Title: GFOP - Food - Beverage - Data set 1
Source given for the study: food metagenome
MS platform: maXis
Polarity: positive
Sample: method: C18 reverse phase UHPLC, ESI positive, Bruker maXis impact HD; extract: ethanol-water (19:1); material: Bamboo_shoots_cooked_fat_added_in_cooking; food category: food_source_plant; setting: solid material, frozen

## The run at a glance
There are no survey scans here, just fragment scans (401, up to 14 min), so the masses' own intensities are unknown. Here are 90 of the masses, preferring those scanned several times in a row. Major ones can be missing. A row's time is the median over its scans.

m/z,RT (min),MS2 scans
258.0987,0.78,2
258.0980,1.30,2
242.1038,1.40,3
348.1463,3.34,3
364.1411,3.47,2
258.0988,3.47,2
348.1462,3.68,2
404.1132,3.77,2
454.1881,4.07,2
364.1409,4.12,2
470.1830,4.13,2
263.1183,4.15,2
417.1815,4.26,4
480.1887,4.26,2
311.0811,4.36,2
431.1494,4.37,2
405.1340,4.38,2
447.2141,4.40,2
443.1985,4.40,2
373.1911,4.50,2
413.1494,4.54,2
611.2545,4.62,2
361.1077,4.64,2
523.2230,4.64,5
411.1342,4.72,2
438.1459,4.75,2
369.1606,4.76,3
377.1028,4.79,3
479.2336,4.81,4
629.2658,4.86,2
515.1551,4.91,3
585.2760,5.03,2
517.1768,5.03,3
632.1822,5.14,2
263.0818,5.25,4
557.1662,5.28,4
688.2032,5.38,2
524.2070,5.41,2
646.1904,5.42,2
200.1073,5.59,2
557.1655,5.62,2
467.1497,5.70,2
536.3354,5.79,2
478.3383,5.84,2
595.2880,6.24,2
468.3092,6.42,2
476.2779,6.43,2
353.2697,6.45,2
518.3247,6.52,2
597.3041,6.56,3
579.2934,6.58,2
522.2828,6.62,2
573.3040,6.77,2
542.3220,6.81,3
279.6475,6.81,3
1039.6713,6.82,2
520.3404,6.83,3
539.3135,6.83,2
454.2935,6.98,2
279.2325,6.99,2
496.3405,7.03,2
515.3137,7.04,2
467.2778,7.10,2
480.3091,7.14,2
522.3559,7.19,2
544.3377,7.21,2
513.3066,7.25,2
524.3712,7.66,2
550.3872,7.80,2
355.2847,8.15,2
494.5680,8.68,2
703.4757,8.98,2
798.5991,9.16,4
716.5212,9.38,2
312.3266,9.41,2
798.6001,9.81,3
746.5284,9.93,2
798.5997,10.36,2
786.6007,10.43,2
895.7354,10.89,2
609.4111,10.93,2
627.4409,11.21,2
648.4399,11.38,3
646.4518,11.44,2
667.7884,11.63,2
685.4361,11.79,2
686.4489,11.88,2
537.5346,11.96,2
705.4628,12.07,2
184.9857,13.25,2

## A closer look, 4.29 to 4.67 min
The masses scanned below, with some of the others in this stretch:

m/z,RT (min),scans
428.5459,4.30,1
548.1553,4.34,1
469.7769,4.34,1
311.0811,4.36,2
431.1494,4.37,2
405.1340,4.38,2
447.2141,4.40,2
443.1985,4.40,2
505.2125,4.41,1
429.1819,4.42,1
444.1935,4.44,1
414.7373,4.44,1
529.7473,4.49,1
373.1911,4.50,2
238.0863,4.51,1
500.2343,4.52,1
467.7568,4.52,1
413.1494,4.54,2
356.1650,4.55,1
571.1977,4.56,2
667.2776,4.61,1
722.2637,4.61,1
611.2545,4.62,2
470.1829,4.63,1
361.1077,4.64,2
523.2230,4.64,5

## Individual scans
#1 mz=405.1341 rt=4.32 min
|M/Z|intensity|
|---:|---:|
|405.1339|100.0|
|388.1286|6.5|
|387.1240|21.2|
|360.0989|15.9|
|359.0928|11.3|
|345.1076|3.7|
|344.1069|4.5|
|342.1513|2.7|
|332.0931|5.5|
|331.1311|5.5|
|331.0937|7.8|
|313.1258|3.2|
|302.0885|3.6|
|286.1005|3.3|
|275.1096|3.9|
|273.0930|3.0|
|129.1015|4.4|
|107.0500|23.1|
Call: Neutral losses: H2O to 387.1240, C2H6O to 359.0928, C5H8O4 to 273.0930. Fragments with one fitting formula: 107.0500 C7H7O+. No confident formula. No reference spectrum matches.

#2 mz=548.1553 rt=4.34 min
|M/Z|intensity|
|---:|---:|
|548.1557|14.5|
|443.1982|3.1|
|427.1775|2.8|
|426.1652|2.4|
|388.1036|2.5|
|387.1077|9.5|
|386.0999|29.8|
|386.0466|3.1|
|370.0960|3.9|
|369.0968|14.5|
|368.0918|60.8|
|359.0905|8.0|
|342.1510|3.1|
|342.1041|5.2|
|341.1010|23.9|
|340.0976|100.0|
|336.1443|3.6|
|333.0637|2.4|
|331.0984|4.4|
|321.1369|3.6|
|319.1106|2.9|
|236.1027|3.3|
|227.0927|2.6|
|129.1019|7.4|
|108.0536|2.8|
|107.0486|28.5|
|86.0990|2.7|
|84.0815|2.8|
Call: Ion formula probably C29H26NO10+.
Peak formulas, by exact mass: 548.1557: C29H26NO10+ precursor | 387.1077: C20H19O8+ (C9H7NO2 lost) | 386.0999: C20H18O8+• | 340.0976: C22H14NO3+ | 331.0984: C21H15O4+ | 107.0486: C7H7O+
Candidates for C29H25NO10 [M+H]+, with the chance of each: OCC1OC(OC23Oc4cc(O)cc(O)c4C2C2=Nc4ccccc4C2=C3c2ccc(O)cc2)C(O)C(O)C1O, p=15% | none of these, p=85%

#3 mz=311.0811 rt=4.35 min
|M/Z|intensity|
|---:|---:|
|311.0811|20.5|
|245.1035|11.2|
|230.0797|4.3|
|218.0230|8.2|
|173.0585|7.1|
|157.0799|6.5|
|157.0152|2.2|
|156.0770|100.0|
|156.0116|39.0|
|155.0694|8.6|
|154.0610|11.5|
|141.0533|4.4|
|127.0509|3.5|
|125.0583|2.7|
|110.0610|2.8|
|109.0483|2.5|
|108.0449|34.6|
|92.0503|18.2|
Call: [M+H]+ of C12H14N4O4S, probably Sulfadimethoxine, COc1cc(NS(=O)(=O)c2ccc(N)cc2)nc(OC)n1. Class: Benzene and substituted derivatives.
Peak formulas, by exact mass: 311.0811: C12H15N4O4S+ precursor | 245.1035: C12H13N4O2+ (H2O2S lost) | 218.0230: C6H8N3O4S+ (C6H7N lost) | 156.0770: C6H10N3O2+ (C6H5NO2S lost) | 156.0116: C6H6NO2S+ (C6H9N3O2 lost) | 154.0610: C6H8N3O2+ (C6H7NO2S lost) | 108.0449: C6H6NO+ | 92.0503: C6H6N+
Candidates for C12H14N4O4S [M+H]+, with the chance of each: Sulfadimethoxine, COc1cc(NS(=O)(=O)c2ccc(N)cc2)nc(OC)n1, p=79% | sulphamoprine, COc1cc(OC)nc(NS(=O)(=O)c2ccc(N)cc2)n1, p=9% | Sulfadoxine, COc1ncnc(NS(=O)(=O)c2ccc(N)cc2)c1OC, p=5% | none of these, p=7%

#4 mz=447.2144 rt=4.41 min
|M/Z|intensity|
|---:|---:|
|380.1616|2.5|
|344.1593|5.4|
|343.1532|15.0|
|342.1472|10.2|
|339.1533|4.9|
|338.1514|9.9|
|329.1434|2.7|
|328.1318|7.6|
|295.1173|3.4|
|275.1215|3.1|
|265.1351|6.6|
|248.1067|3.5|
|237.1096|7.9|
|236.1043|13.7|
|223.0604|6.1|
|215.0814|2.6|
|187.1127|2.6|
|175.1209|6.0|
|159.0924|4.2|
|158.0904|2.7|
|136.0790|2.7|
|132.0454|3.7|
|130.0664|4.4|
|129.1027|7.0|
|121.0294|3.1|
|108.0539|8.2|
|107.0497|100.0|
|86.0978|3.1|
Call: Fragments with one fitting formula: 129.1027 C6H13N2O+, 107.0497 C7H7O+. No confident formula. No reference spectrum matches.

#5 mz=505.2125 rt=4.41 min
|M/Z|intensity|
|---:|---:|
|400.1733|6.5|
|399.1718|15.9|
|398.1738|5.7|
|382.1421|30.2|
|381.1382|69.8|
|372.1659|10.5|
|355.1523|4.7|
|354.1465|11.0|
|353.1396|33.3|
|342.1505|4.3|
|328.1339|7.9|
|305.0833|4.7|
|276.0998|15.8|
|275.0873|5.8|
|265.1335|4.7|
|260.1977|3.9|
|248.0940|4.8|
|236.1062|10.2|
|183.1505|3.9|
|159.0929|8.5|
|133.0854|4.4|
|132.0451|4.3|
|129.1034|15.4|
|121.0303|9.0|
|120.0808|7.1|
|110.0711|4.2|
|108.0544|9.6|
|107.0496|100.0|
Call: Fragments with one fitting formula: 120.0808 C8H10N+, 107.0496 C7H7O+. No confident formula. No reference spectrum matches.

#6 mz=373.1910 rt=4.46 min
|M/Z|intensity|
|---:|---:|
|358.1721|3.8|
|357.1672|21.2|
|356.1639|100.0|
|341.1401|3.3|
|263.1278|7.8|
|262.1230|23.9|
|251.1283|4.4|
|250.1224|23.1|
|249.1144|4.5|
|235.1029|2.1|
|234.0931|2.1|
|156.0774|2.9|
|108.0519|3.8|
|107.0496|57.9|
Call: Ion formula C24H25N2O2+; adduct and structure open. This scan alone may not settle the call.

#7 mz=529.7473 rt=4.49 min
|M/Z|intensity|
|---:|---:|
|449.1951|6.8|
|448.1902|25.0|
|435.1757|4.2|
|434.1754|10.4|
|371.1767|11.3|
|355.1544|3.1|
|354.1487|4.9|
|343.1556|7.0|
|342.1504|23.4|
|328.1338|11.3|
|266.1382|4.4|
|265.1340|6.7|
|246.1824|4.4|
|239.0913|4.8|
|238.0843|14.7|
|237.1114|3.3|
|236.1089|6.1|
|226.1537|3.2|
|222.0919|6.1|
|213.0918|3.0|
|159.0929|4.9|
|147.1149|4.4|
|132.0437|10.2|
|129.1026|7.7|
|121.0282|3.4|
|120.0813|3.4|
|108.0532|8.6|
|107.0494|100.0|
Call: Fragments with one fitting formula: 129.1026 C6H13N2O+, 107.0494 C7H7O+. No confident formula. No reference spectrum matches.

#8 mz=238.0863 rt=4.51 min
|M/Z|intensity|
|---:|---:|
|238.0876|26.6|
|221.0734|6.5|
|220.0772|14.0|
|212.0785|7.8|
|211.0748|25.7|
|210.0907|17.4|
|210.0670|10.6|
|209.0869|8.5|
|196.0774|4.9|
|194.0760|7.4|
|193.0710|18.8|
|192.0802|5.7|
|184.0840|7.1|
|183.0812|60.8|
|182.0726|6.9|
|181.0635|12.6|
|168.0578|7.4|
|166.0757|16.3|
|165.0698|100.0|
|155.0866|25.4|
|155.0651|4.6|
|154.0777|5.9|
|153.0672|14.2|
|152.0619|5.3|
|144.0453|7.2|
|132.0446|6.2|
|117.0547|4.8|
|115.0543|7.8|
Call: Ion formula C15H12NO2+; adduct and structure open.
Peak formulas, by exact mass: 238.0876: C15H12NO2+ precursor | 220.0772: C15H10NO+ (H2O lost) | 183.0812: C13H11O+ (C2HNO lost) | 165.0698: C13H9+ (C2H3NO2 lost) | 155.0866: C12H11+ (C3HNO2 lost) | 144.0453: C9H6NO+ (C6H6O lost) | 132.0446: C8H6NO+ (C7H6O lost) | 115.0543: C9H7+ (C6H5NO2 lost)

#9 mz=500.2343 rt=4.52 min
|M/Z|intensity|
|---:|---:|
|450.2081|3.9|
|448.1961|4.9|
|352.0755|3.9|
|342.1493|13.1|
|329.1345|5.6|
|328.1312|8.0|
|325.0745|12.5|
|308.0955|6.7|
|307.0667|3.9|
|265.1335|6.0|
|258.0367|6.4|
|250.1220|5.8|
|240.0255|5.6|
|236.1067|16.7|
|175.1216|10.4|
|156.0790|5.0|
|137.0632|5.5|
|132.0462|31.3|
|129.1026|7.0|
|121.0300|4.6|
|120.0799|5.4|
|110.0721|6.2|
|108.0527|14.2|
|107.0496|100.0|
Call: Fragments with one fitting formula: 129.1026 C6H13N2O+, 110.0721 C5H8N3+, 107.0496 C7H7O+. No confident formula. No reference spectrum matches.

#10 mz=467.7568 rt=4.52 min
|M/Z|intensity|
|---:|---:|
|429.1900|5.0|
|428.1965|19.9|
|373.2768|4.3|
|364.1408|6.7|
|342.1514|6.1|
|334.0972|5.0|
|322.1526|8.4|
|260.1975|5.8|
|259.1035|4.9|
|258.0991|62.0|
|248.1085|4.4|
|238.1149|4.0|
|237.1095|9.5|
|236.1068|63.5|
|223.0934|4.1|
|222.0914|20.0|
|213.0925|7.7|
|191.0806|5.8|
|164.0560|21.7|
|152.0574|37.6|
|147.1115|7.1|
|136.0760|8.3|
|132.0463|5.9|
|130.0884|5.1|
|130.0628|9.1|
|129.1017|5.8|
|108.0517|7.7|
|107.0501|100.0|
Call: Fragments with one fitting formula: 136.0760 C8H10NO+, 107.0501 C7H7O+. No confident formula. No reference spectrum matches.

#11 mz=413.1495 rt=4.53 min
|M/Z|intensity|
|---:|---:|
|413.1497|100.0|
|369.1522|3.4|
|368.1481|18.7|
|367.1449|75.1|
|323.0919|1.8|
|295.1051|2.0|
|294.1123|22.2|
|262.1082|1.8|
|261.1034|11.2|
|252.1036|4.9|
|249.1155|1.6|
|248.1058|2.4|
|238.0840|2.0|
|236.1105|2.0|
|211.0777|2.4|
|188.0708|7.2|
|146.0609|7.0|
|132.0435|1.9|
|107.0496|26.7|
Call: Likely formula C25H20N2O4 ([M+H]+, ion C25H21N2O4+).
Peak formulas, by exact mass: 413.1497: C25H21N2O4+ precursor | 367.1449: C24H19N2O2+ (CH2O2 lost) | 261.1034: C17H13N2O+ (C8H8O3 lost) | 252.1036: C16H14NO2+ (C9H7NO2 lost) | 188.0708: C11H10NO2+ | 146.0609: C9H8NO+ | 107.0496: C7H7O+

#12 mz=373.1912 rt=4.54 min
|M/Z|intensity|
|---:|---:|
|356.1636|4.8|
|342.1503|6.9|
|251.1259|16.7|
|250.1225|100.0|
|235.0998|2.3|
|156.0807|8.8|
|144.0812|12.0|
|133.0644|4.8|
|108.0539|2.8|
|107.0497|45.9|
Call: Likely formula C24H24N2O2 ([M+H]+, ion C24H25N2O2+).

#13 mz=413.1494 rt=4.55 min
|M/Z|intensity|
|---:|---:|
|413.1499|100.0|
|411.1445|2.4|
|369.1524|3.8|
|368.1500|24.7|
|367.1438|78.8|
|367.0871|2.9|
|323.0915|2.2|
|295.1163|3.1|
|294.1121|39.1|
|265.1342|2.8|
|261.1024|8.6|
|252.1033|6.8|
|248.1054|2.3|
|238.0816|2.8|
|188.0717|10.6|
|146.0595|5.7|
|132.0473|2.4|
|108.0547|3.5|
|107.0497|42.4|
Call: Likely formula C25H20N2O4 ([M+H]+, ion C25H21N2O4+).

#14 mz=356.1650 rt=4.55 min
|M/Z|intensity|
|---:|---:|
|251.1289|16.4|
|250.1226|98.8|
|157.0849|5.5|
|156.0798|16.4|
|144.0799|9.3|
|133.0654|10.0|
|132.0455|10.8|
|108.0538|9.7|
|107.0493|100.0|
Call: Elutes with scan 12, and the two masses fit one molecule, C24H24N2O2, as [M+H]+ there and [M+H-NH3]+ here. The ion is then C24H22NO2+.
Peak formulas, by exact mass: 250.1226: C17H16NO+ (C7H6O lost) | 133.0654: C9H9O+ | 132.0455: C8H6NO+ | 107.0493: C7H7O+
Candidates for C24H21NO2 [M+H]+, with the chance of each: Oc1ccccc1CN1CCc2ccccc2C12C=Cc1ccccc1O2, p=11% | none of these, p=89%

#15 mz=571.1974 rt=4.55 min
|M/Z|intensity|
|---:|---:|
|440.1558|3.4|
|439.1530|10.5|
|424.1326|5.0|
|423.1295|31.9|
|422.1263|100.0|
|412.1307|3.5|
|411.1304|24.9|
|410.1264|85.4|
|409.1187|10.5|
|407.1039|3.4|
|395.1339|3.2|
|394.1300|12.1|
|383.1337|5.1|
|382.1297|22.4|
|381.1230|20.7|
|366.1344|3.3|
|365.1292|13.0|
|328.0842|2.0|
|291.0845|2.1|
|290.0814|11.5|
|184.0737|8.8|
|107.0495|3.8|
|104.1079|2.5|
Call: No confident formula. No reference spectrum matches.

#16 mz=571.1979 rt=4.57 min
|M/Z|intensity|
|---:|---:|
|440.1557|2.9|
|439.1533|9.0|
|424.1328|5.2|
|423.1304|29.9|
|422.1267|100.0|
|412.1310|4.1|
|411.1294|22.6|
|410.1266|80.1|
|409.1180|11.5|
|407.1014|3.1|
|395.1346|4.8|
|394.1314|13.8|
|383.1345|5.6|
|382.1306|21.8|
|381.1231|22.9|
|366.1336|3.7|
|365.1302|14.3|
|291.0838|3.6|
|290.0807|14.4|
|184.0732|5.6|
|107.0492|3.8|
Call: No confident formula. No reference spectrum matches.

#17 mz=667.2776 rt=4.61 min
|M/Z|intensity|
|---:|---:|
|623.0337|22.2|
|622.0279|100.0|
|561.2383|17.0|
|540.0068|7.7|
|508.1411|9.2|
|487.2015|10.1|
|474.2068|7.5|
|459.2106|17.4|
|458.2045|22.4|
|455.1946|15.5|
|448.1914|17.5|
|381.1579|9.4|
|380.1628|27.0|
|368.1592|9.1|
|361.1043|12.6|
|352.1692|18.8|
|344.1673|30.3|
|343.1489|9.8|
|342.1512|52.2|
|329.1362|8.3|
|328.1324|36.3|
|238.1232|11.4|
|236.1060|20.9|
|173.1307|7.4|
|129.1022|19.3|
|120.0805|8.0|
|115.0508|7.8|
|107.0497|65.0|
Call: Fragments with one fitting formula: 129.1022 C6H13N2O+, 115.0508 C4H7N2O2+, 107.0497 C7H7O+. No confident formula. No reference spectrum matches.

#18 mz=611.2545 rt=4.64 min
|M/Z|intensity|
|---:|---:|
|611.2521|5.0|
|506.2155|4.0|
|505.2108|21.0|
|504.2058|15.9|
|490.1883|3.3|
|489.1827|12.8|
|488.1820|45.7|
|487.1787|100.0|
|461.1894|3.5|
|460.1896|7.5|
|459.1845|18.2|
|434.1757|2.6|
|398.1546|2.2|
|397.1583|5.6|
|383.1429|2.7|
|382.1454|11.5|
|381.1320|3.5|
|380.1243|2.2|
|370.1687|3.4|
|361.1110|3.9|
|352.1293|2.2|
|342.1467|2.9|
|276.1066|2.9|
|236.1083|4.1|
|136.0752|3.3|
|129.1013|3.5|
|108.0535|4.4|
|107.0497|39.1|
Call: Fragments with one fitting formula: 107.0497 C7H7O+. Tentative formulas, best first: C31H39N4O7S+, score 0.16. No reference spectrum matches.

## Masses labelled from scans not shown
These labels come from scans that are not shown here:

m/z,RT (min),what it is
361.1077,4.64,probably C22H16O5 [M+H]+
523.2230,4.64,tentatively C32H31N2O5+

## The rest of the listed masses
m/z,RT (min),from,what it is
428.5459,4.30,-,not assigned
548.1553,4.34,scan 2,tentatively C29H26NO10+
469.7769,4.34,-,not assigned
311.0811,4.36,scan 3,"likely Sulfadimethoxine, C12H14N4O4S [M+H]+, often an added standard"
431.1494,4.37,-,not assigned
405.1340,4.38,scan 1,not assigned
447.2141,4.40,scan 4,not assigned
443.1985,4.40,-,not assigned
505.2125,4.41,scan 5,not assigned
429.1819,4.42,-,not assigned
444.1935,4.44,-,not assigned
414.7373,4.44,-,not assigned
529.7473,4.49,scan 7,not assigned
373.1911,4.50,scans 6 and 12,probably C24H24N2O2 [M+H]+
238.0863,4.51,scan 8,C15H12NO2+
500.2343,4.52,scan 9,not assigned
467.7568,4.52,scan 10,not assigned
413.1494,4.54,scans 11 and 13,probably C25H20N2O4 [M+H]+
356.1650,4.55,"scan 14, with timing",probably [M+H-NH3]+ of the molecule that gives 373.1911 (C24H24N2O2)
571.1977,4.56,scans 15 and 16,not assigned
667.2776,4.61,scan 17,not assigned
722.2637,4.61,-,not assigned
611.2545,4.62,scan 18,not assigned
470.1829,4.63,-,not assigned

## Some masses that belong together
- At 4.50 min, 2 masses probably come from one molecule, C24H24N2O2: 373.1911 [M+H]+ and 356.1650 [M+H-NH3]+.